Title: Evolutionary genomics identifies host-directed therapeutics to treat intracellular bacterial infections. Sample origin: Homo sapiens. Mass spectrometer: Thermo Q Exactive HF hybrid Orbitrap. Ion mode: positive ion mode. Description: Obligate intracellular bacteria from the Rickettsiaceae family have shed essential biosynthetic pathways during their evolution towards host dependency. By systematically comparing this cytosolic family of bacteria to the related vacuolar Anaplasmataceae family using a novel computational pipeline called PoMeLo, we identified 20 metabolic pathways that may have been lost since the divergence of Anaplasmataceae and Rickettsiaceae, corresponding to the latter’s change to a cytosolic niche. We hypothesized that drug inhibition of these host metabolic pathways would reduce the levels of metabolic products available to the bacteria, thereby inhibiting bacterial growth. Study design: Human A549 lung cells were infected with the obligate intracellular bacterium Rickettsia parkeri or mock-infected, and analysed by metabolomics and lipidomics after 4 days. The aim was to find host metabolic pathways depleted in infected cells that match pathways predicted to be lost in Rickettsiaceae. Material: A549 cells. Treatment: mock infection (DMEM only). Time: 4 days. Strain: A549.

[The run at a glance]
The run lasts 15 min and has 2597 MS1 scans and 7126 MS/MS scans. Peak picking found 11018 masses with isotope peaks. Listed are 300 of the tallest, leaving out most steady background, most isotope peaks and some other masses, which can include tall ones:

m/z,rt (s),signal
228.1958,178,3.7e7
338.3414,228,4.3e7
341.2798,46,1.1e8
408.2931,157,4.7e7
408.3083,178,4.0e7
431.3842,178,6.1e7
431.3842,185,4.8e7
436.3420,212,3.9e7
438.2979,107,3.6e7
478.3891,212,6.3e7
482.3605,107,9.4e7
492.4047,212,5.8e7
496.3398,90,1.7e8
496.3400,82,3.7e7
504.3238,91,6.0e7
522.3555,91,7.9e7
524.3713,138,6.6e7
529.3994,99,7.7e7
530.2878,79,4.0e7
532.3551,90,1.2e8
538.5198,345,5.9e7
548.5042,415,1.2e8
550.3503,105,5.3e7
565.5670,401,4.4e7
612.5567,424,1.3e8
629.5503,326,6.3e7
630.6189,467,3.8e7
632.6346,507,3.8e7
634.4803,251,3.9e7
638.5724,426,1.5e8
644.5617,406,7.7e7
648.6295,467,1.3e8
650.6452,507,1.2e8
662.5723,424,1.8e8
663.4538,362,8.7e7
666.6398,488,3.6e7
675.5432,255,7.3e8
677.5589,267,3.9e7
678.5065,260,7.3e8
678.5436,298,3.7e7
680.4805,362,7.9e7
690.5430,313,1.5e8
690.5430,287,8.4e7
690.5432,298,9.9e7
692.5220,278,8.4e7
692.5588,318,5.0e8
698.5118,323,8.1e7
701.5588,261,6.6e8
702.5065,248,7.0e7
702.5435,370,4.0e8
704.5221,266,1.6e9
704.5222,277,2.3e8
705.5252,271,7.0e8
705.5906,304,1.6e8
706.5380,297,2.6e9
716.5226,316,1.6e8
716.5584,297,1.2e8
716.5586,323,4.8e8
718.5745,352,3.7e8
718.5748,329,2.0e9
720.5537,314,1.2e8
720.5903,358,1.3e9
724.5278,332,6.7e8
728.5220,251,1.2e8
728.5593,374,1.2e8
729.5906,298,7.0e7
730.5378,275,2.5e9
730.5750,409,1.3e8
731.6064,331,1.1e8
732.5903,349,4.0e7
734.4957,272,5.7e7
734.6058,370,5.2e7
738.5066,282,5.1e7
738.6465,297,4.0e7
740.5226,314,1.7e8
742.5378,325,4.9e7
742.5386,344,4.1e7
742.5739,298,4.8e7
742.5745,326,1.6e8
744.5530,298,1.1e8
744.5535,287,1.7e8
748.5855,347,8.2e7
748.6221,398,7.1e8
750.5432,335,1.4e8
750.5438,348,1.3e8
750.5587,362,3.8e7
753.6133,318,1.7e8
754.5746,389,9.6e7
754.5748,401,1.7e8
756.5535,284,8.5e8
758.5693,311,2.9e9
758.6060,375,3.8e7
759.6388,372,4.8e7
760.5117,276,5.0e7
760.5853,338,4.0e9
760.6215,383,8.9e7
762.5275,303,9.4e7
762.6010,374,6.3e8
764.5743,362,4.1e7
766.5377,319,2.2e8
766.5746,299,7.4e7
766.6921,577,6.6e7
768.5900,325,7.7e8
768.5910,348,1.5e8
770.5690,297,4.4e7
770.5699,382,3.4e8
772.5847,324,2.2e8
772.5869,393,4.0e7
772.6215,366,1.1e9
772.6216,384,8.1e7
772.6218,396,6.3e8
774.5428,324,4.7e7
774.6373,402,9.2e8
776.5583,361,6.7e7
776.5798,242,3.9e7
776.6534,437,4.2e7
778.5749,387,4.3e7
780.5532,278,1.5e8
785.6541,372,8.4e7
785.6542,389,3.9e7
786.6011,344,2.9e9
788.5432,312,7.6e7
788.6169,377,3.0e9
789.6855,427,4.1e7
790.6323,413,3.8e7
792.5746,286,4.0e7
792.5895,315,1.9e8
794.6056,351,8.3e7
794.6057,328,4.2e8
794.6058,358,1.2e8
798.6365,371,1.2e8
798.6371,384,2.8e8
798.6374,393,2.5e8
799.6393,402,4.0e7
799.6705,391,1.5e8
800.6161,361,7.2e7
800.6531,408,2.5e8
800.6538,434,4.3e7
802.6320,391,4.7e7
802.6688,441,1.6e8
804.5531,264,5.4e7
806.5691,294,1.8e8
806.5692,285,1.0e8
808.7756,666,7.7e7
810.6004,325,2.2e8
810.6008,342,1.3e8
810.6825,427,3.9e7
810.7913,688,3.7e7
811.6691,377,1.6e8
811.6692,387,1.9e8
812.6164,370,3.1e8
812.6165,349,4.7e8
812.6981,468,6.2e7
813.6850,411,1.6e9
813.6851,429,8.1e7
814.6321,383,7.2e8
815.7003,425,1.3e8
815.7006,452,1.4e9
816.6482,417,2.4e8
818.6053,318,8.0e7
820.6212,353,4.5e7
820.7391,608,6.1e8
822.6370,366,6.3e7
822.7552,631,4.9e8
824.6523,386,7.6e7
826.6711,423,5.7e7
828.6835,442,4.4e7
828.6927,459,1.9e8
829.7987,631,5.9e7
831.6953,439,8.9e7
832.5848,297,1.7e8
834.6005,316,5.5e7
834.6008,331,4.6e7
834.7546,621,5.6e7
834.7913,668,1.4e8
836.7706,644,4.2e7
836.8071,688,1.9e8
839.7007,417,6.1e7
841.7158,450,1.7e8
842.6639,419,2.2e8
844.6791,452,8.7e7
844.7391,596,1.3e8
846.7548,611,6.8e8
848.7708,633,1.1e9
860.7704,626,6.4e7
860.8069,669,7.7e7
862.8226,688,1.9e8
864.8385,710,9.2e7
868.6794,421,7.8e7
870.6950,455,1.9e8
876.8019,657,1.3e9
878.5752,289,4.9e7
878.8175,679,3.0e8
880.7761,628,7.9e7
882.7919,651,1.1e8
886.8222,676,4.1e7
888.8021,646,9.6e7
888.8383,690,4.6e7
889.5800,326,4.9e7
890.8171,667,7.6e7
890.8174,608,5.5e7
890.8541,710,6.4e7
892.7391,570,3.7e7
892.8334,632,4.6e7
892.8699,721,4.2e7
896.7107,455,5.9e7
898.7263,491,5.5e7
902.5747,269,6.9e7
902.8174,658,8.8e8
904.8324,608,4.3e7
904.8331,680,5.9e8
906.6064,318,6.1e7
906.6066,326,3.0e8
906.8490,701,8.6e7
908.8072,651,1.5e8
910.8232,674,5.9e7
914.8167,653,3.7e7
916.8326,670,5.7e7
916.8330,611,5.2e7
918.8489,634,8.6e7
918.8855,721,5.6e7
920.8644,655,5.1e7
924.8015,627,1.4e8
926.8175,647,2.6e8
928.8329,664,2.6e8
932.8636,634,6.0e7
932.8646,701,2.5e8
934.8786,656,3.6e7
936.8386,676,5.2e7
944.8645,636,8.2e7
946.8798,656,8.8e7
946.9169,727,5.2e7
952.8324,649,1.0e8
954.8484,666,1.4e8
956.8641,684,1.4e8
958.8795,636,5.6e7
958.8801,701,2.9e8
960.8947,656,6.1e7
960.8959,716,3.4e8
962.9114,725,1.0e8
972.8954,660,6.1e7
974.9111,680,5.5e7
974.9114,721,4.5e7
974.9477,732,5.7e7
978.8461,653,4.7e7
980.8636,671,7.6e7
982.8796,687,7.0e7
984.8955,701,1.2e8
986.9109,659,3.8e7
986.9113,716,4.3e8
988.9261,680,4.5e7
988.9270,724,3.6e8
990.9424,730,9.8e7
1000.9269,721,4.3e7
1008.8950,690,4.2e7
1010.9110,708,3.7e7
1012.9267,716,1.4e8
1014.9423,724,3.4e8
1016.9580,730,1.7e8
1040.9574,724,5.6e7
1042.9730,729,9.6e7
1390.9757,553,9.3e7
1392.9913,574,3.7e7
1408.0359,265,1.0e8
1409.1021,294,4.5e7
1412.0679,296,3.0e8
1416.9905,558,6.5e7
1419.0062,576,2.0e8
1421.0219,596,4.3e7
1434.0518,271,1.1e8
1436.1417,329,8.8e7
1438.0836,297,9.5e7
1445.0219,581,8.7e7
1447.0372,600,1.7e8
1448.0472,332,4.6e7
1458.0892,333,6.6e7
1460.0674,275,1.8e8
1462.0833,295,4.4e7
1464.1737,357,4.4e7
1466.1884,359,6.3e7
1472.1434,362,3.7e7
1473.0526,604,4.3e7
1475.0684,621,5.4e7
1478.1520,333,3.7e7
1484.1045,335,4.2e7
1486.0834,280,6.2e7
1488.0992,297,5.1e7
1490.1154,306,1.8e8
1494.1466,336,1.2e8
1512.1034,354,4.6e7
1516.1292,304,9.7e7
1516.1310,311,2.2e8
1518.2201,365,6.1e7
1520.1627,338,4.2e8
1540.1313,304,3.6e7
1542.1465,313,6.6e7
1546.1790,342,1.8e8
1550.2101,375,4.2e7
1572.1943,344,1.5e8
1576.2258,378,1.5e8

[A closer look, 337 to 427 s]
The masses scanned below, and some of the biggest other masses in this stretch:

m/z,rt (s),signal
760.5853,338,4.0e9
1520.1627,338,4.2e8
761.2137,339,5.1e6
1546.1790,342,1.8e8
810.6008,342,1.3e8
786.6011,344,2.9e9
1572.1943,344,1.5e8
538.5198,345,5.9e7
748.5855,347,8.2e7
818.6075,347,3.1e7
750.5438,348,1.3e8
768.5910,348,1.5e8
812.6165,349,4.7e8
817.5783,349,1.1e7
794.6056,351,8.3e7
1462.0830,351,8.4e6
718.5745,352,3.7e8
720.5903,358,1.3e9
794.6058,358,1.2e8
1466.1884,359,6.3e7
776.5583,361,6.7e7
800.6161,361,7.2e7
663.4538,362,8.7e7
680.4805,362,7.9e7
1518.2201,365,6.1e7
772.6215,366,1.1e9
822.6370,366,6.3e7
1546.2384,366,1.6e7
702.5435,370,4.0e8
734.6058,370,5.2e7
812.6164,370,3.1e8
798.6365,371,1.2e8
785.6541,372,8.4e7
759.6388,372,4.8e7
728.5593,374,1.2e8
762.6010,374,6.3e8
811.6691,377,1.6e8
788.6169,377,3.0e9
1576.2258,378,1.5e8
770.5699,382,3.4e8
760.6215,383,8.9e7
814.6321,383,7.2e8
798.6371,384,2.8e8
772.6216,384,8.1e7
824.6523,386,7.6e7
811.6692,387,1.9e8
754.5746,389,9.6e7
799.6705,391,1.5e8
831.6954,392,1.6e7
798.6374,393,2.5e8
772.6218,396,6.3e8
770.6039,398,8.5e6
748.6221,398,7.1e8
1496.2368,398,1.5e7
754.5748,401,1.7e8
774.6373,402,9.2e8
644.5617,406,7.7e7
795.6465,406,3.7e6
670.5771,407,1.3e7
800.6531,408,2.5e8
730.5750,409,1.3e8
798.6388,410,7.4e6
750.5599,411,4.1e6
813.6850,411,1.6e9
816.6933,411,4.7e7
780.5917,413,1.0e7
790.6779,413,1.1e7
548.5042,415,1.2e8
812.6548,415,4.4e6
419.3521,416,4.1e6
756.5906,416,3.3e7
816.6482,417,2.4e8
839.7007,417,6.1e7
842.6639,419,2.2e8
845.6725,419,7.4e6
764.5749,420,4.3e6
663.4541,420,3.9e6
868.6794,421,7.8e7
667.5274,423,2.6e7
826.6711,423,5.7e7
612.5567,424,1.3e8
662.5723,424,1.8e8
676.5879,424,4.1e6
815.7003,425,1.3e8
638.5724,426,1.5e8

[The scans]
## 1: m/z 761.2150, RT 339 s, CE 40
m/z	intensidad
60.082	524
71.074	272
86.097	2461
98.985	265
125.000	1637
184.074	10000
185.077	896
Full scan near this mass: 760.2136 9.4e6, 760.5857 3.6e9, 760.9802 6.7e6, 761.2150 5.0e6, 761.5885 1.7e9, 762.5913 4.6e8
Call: By mass alone: 86.097 C5H12N+, 60.082 C3H10N+. The spectrum may be mixed.

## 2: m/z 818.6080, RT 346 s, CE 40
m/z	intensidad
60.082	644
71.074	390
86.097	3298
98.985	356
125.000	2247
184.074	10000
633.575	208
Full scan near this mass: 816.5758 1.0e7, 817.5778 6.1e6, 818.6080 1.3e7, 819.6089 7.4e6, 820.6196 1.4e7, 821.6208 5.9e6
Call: Likely formula C48H84NO7P ([M+H]+, ion C48H85NO7P+). (p = 0.91).
Peaks:
- 60.082 = C3H10N+
- 86.097 = C5H12N+
- 125.000 = C2H6O4P+
- 184.074 = C5H15NO4P+

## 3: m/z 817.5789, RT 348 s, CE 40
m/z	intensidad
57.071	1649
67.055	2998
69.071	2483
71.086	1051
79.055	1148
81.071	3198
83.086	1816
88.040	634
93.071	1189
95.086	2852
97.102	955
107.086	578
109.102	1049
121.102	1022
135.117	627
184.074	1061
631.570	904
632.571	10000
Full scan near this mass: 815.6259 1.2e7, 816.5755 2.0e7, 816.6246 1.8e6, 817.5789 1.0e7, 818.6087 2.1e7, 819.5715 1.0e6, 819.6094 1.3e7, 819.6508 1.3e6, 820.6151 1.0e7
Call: [M+H]+ of PS 38:2, C44H82NO10P. The selected precursor is its M+1 isotope peak. (p = 0.91)

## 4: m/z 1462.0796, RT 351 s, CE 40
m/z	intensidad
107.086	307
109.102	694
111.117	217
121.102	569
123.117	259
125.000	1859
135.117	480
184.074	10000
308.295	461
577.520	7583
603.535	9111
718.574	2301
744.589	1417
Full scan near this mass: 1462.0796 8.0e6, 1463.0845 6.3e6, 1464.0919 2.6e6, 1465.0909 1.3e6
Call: By mass alone: 121.102 C9H13+, 109.102 C8H13+.

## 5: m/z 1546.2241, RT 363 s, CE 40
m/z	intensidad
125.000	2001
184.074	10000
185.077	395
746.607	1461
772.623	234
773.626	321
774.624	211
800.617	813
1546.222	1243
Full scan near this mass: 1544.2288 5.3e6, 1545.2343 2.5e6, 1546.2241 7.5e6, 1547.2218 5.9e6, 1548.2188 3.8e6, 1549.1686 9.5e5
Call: Probably SM 38:2;O3, C43H85N2O7P, as [2M+H]+. This ion alone may not settle the call. (p = 0.77).
Peaks:
- 125.000 = C2H6O4P+
- 1546.222 = C86H171N4O14P2+ precursor

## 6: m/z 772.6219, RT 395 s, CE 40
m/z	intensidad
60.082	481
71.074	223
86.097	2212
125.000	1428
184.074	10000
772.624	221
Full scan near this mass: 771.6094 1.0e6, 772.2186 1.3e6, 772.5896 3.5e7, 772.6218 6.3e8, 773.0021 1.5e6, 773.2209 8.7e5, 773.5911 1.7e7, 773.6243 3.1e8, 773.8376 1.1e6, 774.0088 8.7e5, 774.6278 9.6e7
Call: [M+H]+ of PC O-36:2, C44H86NO7P (rule-based lipid annotation).
Peaks:
- 60.082 = C3H10N+
- 86.097 = C5H12N+
- 125.000 = C2H6O4P+
- 184.074 = C5H15NO4P+
- 772.624 = C44H87NO7P+ precursor

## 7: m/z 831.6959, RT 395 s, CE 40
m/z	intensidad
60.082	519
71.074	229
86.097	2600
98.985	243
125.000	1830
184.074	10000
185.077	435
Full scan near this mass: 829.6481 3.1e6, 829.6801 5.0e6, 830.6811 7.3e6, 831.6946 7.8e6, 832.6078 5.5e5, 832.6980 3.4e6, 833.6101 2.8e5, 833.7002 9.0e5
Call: The ion is C47H96N2O7P+. This ion alone may not settle the call. (p = 0.94).
Peaks:
- 60.082 = C3H10N+
- 86.097 = C5H12N+
- 125.000 = C2H6O4P+
- 184.074 = C5H15NO4P+

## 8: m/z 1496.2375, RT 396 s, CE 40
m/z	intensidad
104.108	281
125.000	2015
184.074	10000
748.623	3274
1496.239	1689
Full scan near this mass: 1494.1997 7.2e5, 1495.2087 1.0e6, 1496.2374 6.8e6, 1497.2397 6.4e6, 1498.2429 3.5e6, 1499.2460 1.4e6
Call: [2M+H]+ of PC O-34:0, C42H86NO7P. This ion alone may not settle the call. (p = 0.92).
Peaks:
- 125.000 = C2H6O4P+
- 184.074 = C5H15NO4P+
- 1496.239 = C84H173N2O14P2+ precursor

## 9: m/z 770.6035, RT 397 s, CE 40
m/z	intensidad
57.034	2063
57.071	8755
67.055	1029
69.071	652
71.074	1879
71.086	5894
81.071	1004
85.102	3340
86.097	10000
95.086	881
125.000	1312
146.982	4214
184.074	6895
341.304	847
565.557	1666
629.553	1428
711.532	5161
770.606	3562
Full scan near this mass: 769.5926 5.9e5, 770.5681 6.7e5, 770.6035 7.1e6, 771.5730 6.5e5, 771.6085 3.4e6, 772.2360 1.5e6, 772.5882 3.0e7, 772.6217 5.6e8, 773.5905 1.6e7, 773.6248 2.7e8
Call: Elutes with scan 8, and the two masses fit one molecule, C42H86NO7P, as [2M+H]+ there and [M+Na]+ here. So this ion is probably C42H86NNaO7P+.
Peaks:
- 57.034 = C3H5O+
- 57.071 = C4H9+
- 67.055 = C5H7+
- 69.071 = C5H9+
- 71.086 = C5H11+
- 81.071 = C6H9+
- 85.102 = C6H13+
- 86.097 = C5H12N+
- 95.086 = C7H11+
- 146.982 = C2H5NaO4P+
- 565.557 = C37H73O3+
- 711.532 = C39H77NaO7P+
- 770.606 = C42H86NNaO7P+ precursor

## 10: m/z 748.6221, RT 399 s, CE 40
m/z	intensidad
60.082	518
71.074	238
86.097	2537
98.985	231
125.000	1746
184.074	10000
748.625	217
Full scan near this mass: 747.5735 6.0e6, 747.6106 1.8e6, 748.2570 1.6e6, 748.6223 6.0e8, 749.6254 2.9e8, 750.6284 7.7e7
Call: Elutes with scan 8, and together they fit one molecule, C42H86NO7P, as [2M+H]+ there and [M+H]+ here. Lipid: PC O-34:0 (C42H86NO7P, [M+H]+).
Peaks:
- 60.082 = C3H10N+
- 86.097 = C5H12N+
- 125.000 = C2H6O4P+
- 184.074 = C5H15NO4P+
- 748.625 = C42H87NO7P+ precursor

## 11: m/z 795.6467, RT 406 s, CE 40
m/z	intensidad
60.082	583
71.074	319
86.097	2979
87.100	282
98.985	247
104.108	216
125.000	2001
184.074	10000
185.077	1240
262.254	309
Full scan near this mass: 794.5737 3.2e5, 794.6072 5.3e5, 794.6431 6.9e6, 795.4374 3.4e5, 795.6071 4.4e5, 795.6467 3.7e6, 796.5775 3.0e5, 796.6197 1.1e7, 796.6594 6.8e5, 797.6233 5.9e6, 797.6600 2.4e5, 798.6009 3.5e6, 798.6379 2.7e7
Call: By mass alone: 86.097 C5H12N+, 60.082 C3H10N+.

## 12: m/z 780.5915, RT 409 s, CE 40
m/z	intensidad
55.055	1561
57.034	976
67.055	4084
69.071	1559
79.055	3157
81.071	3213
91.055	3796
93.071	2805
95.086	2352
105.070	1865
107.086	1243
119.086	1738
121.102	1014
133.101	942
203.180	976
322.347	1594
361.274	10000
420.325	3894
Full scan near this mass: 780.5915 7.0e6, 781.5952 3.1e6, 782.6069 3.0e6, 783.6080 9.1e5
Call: The ion is C45H83NO7P+. (p = 1.00). Likely class: Glycerophospholipids.
Peaks:
- 55.055 = C4H7+
- 57.034 = C3H5O+
- 67.055 = C5H7+
- 69.071 = C5H9+
- 79.055 = C6H7+
- 81.071 = C6H9+
- 91.055 = C7H7+
- 93.071 = C7H9+
- 95.086 = C7H11+
- 105.070 = C8H9+
- 107.086 = C8H11+
- 119.086 = C9H11+
- 121.102 = C9H13+
- 133.101 = C10H13+
- 203.180 = C15H23+
- 420.325 = C26H44O4+•

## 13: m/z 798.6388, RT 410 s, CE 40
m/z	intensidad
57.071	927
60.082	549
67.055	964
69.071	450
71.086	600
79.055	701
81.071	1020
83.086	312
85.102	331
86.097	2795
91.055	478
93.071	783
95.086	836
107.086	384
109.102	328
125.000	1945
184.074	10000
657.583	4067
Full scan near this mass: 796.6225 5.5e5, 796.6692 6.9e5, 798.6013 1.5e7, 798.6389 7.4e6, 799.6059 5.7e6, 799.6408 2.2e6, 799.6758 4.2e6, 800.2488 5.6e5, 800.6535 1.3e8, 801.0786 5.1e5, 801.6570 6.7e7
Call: Tentatively the lipid PC O-38:3 (C46H88NO7P, [M+H]+). This scan alone may not settle the call. (p = 0.68) The spectrum may be mixed.
Peaks:
- 57.071 = C4H9+
- 60.082 = C3H10N+
- 67.055 = C5H7+
- 69.071 = C5H9+
- 71.086 = C5H11+
- 79.055 = C6H7+
- 81.071 = C6H9+
- 86.097 = C5H12N+
- 91.055 = C7H7+
- 93.071 = C7H9+
- 95.086 = C7H11+
- 125.000 = C2H6O4P+
- 184.074 = C5H15NO4P+

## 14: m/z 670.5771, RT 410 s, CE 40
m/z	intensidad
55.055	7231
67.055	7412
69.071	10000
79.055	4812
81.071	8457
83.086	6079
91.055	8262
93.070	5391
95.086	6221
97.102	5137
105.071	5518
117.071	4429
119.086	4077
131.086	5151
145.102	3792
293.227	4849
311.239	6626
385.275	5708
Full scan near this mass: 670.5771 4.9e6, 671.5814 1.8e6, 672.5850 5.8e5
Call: Best ion formula, uncertain: C43H76NO4+.
Peaks:
- 55.055 = C4H7+
- 67.055 = C5H7+
- 69.071 = C5H9+
- 79.055 = C6H7+
- 81.071 = C6H9+
- 83.086 = C6H11+
- 91.055 = C7H7+
- 93.070 = C7H9+
- 95.086 = C7H11+
- 97.102 = C7H13+
- 105.071 = C8H9+
- 117.071 = C9H9+
- 119.086 = C9H11+
- 131.086 = C10H11+
- 145.102 = C11H13+
- 311.239 = C22H31O+
- 385.275 = C25H37O3+

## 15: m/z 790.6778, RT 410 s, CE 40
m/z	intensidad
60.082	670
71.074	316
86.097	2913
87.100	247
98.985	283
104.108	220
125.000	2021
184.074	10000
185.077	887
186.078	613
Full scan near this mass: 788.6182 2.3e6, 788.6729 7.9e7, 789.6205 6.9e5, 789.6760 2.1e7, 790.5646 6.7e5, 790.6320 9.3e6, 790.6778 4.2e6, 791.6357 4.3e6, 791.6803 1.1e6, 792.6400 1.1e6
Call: By mass alone: 86.097 C5H12N+, 60.082 C3H10N+. The spectrum may be mixed.

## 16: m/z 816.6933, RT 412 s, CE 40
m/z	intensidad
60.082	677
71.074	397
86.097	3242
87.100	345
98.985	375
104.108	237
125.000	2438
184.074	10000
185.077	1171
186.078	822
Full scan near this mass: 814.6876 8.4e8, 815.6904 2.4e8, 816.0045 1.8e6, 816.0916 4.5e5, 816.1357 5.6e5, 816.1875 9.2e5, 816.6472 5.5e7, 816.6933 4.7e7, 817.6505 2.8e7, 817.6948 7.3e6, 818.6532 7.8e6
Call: By mass alone: 86.097 C5H12N+, 60.082 C3H10N+. The spectrum may be mixed.

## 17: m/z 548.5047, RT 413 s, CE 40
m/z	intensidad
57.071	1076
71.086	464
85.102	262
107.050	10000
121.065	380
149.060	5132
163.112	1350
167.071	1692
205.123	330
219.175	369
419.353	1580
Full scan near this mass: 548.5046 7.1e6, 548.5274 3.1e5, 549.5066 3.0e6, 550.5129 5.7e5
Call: [M+NH4]+ of C35H62O3; probably Irganox 1076, CCCCCCCCCCCCCCCCCCOC(=O)CCc1cc(C(C)(C)C)c(O)c(C(C)(C)C)c1 or a near isomer. (p = 0.83).
Peaks:
- 57.071 = C4H9+
- 71.086 = C5H11+
- 107.050 = C7H7O+
- 149.060 = C9H9O2+
- 163.112 = C11H15O+
- 167.071 = C9H11O3+

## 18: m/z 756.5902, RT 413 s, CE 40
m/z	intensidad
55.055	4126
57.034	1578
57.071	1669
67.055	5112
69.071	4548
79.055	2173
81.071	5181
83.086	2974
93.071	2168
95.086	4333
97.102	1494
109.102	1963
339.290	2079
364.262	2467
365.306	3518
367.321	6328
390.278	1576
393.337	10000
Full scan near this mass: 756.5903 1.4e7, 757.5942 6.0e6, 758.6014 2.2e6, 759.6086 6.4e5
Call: The ion is C43H83NO7P+. (p = 0.97).
Peaks:
- 55.055 = C4H7+
- 57.034 = C3H5O+
- 57.071 = C4H9+
- 67.055 = C5H7+
- 69.071 = C5H9+
- 79.055 = C6H7+
- 81.071 = C6H9+
- 83.086 = C6H11+
- 93.071 = C7H9+
- 95.086 = C7H11+
- 97.102 = C7H13+
- 109.102 = C8H13+
- 339.290 = C21H39O3+
- 390.278 = C20H41NO4P+

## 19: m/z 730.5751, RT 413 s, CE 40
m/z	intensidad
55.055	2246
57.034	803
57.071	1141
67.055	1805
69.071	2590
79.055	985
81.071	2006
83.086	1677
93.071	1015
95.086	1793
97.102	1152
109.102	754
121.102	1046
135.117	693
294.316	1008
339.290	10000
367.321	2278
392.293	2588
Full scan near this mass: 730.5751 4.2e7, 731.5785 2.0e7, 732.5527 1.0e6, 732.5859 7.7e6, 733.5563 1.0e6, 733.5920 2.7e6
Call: The ion is C41H81NO7P+. (p = 1.00). Likely class: Glycerophospholipids.
Peaks:
- 55.055 = C4H7+
- 57.034 = C3H5O+
- 57.071 = C4H9+
- 67.055 = C5H7+
- 69.071 = C5H9+
- 79.055 = C6H7+
- 81.071 = C6H9+
- 83.086 = C6H11+
- 93.071 = C7H9+
- 95.086 = C7H11+
- 97.102 = C7H13+
- 109.102 = C8H13+
- 121.102 = C9H13+
- 135.117 = C10H15+

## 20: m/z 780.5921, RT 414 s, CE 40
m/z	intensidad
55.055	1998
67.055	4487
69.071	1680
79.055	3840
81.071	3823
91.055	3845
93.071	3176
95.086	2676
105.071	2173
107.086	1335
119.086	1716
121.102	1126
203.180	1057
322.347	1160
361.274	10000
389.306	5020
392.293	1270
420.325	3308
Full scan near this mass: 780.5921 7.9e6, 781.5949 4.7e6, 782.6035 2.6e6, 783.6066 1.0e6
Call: The ion is C45H83NO7P+. (p = 1.00). Likely class: Glycerophospholipids.
Peaks:
- 55.055 = C4H7+
- 67.055 = C5H7+
- 69.071 = C5H9+
- 79.055 = C6H7+
- 81.071 = C6H9+
- 91.055 = C7H7+
- 93.071 = C7H9+
- 95.086 = C7H11+
- 105.071 = C8H9+
- 107.086 = C8H11+
- 119.086 = C9H11+
- 121.102 = C9H13+
- 203.180 = C15H23+
- 392.293 = C24H40O4+•
- 420.325 = C26H44O4+•

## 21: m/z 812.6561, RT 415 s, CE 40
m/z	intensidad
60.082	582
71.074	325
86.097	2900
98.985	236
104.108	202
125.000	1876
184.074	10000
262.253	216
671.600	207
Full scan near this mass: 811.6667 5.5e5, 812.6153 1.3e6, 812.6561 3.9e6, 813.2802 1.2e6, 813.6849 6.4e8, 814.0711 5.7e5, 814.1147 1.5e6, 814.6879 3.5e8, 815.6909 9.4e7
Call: By mass alone: 86.097 C5H12N+, 60.082 C3H10N+.

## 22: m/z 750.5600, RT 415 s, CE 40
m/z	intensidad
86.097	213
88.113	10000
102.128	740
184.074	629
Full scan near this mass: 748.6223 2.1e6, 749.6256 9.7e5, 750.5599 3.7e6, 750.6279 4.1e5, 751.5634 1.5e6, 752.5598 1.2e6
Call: By mass alone: 102.128 C6H16N+, 88.113 C5H14N+.

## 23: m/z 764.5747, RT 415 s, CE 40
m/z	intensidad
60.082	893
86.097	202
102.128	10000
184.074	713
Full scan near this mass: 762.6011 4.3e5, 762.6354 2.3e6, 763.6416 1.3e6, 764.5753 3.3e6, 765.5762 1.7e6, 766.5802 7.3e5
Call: By mass alone: 102.128 C6H16N+, 60.082 C3H10N+.

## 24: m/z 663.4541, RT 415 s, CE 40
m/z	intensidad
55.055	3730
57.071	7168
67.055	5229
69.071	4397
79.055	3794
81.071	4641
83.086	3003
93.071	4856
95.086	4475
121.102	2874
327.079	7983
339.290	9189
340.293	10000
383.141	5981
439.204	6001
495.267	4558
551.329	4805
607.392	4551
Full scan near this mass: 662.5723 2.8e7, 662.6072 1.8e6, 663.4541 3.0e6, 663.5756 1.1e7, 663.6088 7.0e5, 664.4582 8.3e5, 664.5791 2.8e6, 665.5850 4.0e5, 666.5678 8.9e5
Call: Best ion formula, uncertain: C42H64O4P+. This scan alone may not settle the call. (p = 0.72) The spectrum may be mixed.
Peaks:
- 55.055 = C4H7+
- 57.071 = C4H9+
- 67.055 = C5H7+
- 69.071 = C5H9+
- 79.055 = C6H7+
- 81.071 = C6H9+
- 83.086 = C6H11+
- 93.071 = C7H9+
- 95.086 = C7H11+
- 121.102 = C9H13+

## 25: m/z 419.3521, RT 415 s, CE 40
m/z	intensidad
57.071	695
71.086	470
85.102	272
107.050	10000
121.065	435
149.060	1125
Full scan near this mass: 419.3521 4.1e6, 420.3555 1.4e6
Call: The ion is C27H47O3+. (p = 1.00).
Peaks:
- 57.071 = C4H9+
- 71.086 = C5H11+
- 107.050 = C7H7O+
- 121.065 = C8H9O+
- 149.060 = C9H9O2+

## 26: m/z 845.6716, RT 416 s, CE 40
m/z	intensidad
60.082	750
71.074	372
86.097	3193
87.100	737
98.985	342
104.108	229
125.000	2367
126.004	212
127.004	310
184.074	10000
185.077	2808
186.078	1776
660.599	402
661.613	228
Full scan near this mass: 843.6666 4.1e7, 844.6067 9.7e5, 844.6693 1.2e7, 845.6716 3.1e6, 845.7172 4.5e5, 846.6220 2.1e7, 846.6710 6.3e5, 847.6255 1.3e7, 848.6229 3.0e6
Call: By mass alone: 86.097 C5H12N+, 60.082 C3H10N+.

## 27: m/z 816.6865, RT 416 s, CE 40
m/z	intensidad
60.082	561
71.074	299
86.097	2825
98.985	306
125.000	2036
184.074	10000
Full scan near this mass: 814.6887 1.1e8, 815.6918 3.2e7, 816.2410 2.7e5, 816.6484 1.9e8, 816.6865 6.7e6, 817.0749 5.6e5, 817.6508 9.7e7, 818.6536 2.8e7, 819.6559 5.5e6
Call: [M+H]+ of PC O-39:1, C47H94NO7P. (p = 0.93).
Peaks:
- 60.082 = C3H10N+
- 86.097 = C5H12N+
- 125.000 = C2H6O4P+
- 184.074 = C5H15NO4P+

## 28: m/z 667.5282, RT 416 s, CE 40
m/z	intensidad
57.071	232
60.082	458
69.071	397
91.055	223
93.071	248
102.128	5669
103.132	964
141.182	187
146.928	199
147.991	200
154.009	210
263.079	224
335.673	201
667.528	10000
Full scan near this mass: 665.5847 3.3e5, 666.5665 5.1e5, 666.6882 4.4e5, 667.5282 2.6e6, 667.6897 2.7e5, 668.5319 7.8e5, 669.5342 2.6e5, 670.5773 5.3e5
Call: Best ion formula, uncertain: C41H72NaO5+. This scan alone may not settle the call.

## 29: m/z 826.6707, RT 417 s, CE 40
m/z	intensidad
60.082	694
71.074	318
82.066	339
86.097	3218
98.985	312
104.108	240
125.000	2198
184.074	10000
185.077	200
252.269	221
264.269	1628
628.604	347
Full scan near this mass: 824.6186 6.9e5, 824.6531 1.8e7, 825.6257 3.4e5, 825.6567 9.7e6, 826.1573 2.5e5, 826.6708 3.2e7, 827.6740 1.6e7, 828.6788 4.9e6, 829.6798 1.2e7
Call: [M+H]+ of PC O-40:3, C48H92NO7P (rule-based lipid annotation).
Peaks:
- 60.082 = C3H10N+
- 86.097 = C5H12N+
- 125.000 = C2H6O4P+
- 184.074 = C5H15NO4P+

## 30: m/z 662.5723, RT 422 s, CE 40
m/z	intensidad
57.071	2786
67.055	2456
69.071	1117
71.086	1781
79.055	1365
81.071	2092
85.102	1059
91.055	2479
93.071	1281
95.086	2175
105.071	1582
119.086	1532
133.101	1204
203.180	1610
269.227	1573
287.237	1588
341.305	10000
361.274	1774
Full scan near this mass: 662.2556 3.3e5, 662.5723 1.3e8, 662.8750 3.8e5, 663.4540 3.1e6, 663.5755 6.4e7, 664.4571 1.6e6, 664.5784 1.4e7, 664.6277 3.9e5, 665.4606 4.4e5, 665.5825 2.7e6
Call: diacylglycerol; DG 18:0_20:4; C41H72O5; [M+NH4]+.
Peaks:
- 57.071 = C4H9+
- 67.055 = C5H7+
- 69.071 = C5H9+
- 71.086 = C5H11+
- 79.055 = C6H7+
- 81.071 = C6H9+
- 85.102 = C6H13+
- 91.055 = C7H7+
- 93.071 = C7H9+
- 95.086 = C7H11+
- 105.071 = C8H9+
- 119.086 = C9H11+
- 133.101 = C10H13+
- 203.180 = C15H23+

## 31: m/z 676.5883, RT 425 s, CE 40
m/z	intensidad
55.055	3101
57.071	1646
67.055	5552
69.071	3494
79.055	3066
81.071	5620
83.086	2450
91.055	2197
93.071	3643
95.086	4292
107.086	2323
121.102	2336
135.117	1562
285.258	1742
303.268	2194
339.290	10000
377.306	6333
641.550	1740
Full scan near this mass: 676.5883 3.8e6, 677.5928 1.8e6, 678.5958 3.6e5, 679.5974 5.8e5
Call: The ion is C42H78NO5+. (p = 0.95).
Peaks:
- 55.055 = C4H7+
- 57.071 = C4H9+
- 67.055 = C5H7+
- 69.071 = C5H9+
- 79.055 = C6H7+
- 81.071 = C6H9+
- 83.086 = C6H11+
- 91.055 = C7H7+
- 93.071 = C7H9+
- 95.086 = C7H11+
- 107.086 = C8H11+
- 121.102 = C9H13+
- 135.117 = C10H15+

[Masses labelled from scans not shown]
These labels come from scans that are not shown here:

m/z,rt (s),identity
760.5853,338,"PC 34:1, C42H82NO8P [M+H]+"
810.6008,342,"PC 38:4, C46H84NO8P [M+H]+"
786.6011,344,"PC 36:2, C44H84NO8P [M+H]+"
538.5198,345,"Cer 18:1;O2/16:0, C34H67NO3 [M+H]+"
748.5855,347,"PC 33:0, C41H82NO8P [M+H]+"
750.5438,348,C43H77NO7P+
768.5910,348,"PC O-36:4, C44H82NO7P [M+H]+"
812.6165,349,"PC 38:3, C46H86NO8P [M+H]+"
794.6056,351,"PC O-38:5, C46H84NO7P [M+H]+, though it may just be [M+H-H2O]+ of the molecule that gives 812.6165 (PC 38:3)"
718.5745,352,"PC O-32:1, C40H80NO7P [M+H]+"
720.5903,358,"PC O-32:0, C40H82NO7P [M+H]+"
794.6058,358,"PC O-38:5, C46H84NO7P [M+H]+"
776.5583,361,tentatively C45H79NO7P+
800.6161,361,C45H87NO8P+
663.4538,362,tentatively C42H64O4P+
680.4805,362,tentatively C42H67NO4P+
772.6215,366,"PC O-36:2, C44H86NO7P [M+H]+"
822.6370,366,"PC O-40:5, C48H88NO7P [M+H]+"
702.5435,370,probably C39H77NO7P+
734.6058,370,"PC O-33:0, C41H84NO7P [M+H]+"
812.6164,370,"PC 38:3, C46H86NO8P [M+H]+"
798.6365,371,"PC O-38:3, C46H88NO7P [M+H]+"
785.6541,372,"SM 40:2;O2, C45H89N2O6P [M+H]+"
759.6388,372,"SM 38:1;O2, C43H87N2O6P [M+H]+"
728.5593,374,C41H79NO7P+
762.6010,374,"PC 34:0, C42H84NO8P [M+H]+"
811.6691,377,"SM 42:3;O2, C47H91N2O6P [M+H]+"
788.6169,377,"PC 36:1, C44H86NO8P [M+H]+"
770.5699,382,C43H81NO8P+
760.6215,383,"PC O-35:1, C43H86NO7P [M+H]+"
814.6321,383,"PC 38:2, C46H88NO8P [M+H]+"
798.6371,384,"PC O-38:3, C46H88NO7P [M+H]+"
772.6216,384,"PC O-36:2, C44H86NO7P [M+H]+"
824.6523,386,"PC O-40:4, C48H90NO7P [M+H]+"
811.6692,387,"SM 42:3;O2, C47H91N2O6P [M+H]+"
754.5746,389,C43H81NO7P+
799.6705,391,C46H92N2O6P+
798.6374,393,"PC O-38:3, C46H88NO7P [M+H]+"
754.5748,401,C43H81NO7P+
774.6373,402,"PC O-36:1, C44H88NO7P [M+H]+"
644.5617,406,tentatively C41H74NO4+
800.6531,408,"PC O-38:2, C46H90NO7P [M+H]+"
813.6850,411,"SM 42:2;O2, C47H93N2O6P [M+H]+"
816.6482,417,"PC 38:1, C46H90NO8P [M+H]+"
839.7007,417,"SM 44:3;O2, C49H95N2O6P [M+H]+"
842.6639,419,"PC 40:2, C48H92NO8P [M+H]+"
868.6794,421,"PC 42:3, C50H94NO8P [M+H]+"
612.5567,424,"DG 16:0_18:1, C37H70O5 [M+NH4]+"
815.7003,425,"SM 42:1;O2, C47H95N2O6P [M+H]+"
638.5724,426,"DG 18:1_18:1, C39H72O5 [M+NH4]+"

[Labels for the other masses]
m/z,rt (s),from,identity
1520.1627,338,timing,probably [2M+H]+ of the molecule that gives 760.5853 (PC 34:1)
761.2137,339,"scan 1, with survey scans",probably an isotope peak of 760.2195
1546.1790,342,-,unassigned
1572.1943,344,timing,probably [2M+H]+ of the molecule that gives 786.6011 (PC 36:2)
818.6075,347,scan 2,probably C48H84NO7P [M+H]+
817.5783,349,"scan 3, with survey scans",probably an isotope peak of 816.5751
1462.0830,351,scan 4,unassigned
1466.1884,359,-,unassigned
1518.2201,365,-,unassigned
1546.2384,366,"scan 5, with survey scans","probably an isotope peak of 1544.2340, and not the ion that its scan alone suggests"
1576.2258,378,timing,probably [2M+H]+ of the molecule that gives 788.6169 (PC 36:1)
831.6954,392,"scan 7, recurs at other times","probably C47H96N2O7P+ (perhaps background, or a peak's tail)"
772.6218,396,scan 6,"PC O-36:2, C44H86NO7P [M+H]+"
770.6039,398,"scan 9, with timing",probably [M+Na]+ of the molecule that gives 748.6221 (PC O-34:0)
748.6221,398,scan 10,"PC O-34:0, C42H86NO7P [M+H]+"
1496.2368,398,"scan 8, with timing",probably [2M+H]+ of the molecule that gives 748.6221 (PC O-34:0)
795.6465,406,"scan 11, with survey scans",probably an isotope peak of 794.6428
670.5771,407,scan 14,tentatively C43H76NO4+
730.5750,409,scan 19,C41H81NO7P+
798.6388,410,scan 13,"tentatively PC O-38:3, C46H88NO7P [M+H]+ (the spectrum may be mixed)"
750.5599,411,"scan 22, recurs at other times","unassigned (perhaps background, or a peak's tail)"
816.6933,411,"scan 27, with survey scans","probably an isotope peak of 813.6850, and not the ion that its scan alone suggests"
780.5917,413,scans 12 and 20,C45H83NO7P+
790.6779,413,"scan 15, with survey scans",probably an isotope peak of 787.6695
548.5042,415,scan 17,"likely Irganox 1076 or an isomer, C35H62O3 [M+NH4]+, usually a lab contaminant"
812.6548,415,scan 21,unassigned
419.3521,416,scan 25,C27H47O3+
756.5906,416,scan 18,C43H83NO7P+
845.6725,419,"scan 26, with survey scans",probably an isotope peak of 842.6639
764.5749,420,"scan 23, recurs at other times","unassigned (perhaps background, or a peak's tail)"
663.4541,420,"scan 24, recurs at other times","tentatively C42H64O4P+ (the spectrum may be mixed) (perhaps background, or a peak's tail)"
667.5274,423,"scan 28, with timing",probably [M+Na]+ of the molecule that gives 662.5723 (DG 18:0_20:4)
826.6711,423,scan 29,"PC O-40:3, C48H92NO7P [M+H]+"
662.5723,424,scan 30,"DG 18:0_20:4, C41H72O5 [M+NH4]+"
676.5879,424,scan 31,C42H78NO5+

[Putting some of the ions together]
- At 338 s, 2 masses probably come from one molecule, PC 34:1 (C42H82NO8P): 760.5853 [M+H]+ and 1520.1627 [2M+H]+.
- At 344 s, 2 masses probably come from one molecule, PC 36:2 (C44H84NO8P): 786.6011 [M+H]+ and 1572.1943 [2M+H]+.
- At 377 s, 2 masses probably come from one molecule, PC 36:1 (C44H86NO8P): 788.6169 [M+H]+ and 1576.2258 [2M+H]+.
- At 398 s, 3 masses probably come from one molecule, PC O-34:0 (C42H86NO7P): 748.6221 [M+H]+, 770.6039 [M+Na]+ and 1496.2368 [2M+H]+.
- At 424 s, 2 masses probably come from one molecule, DG 18:0_20:4 (C41H72O5): 662.5723 [M+NH4]+ and 667.5274 [M+Na]+.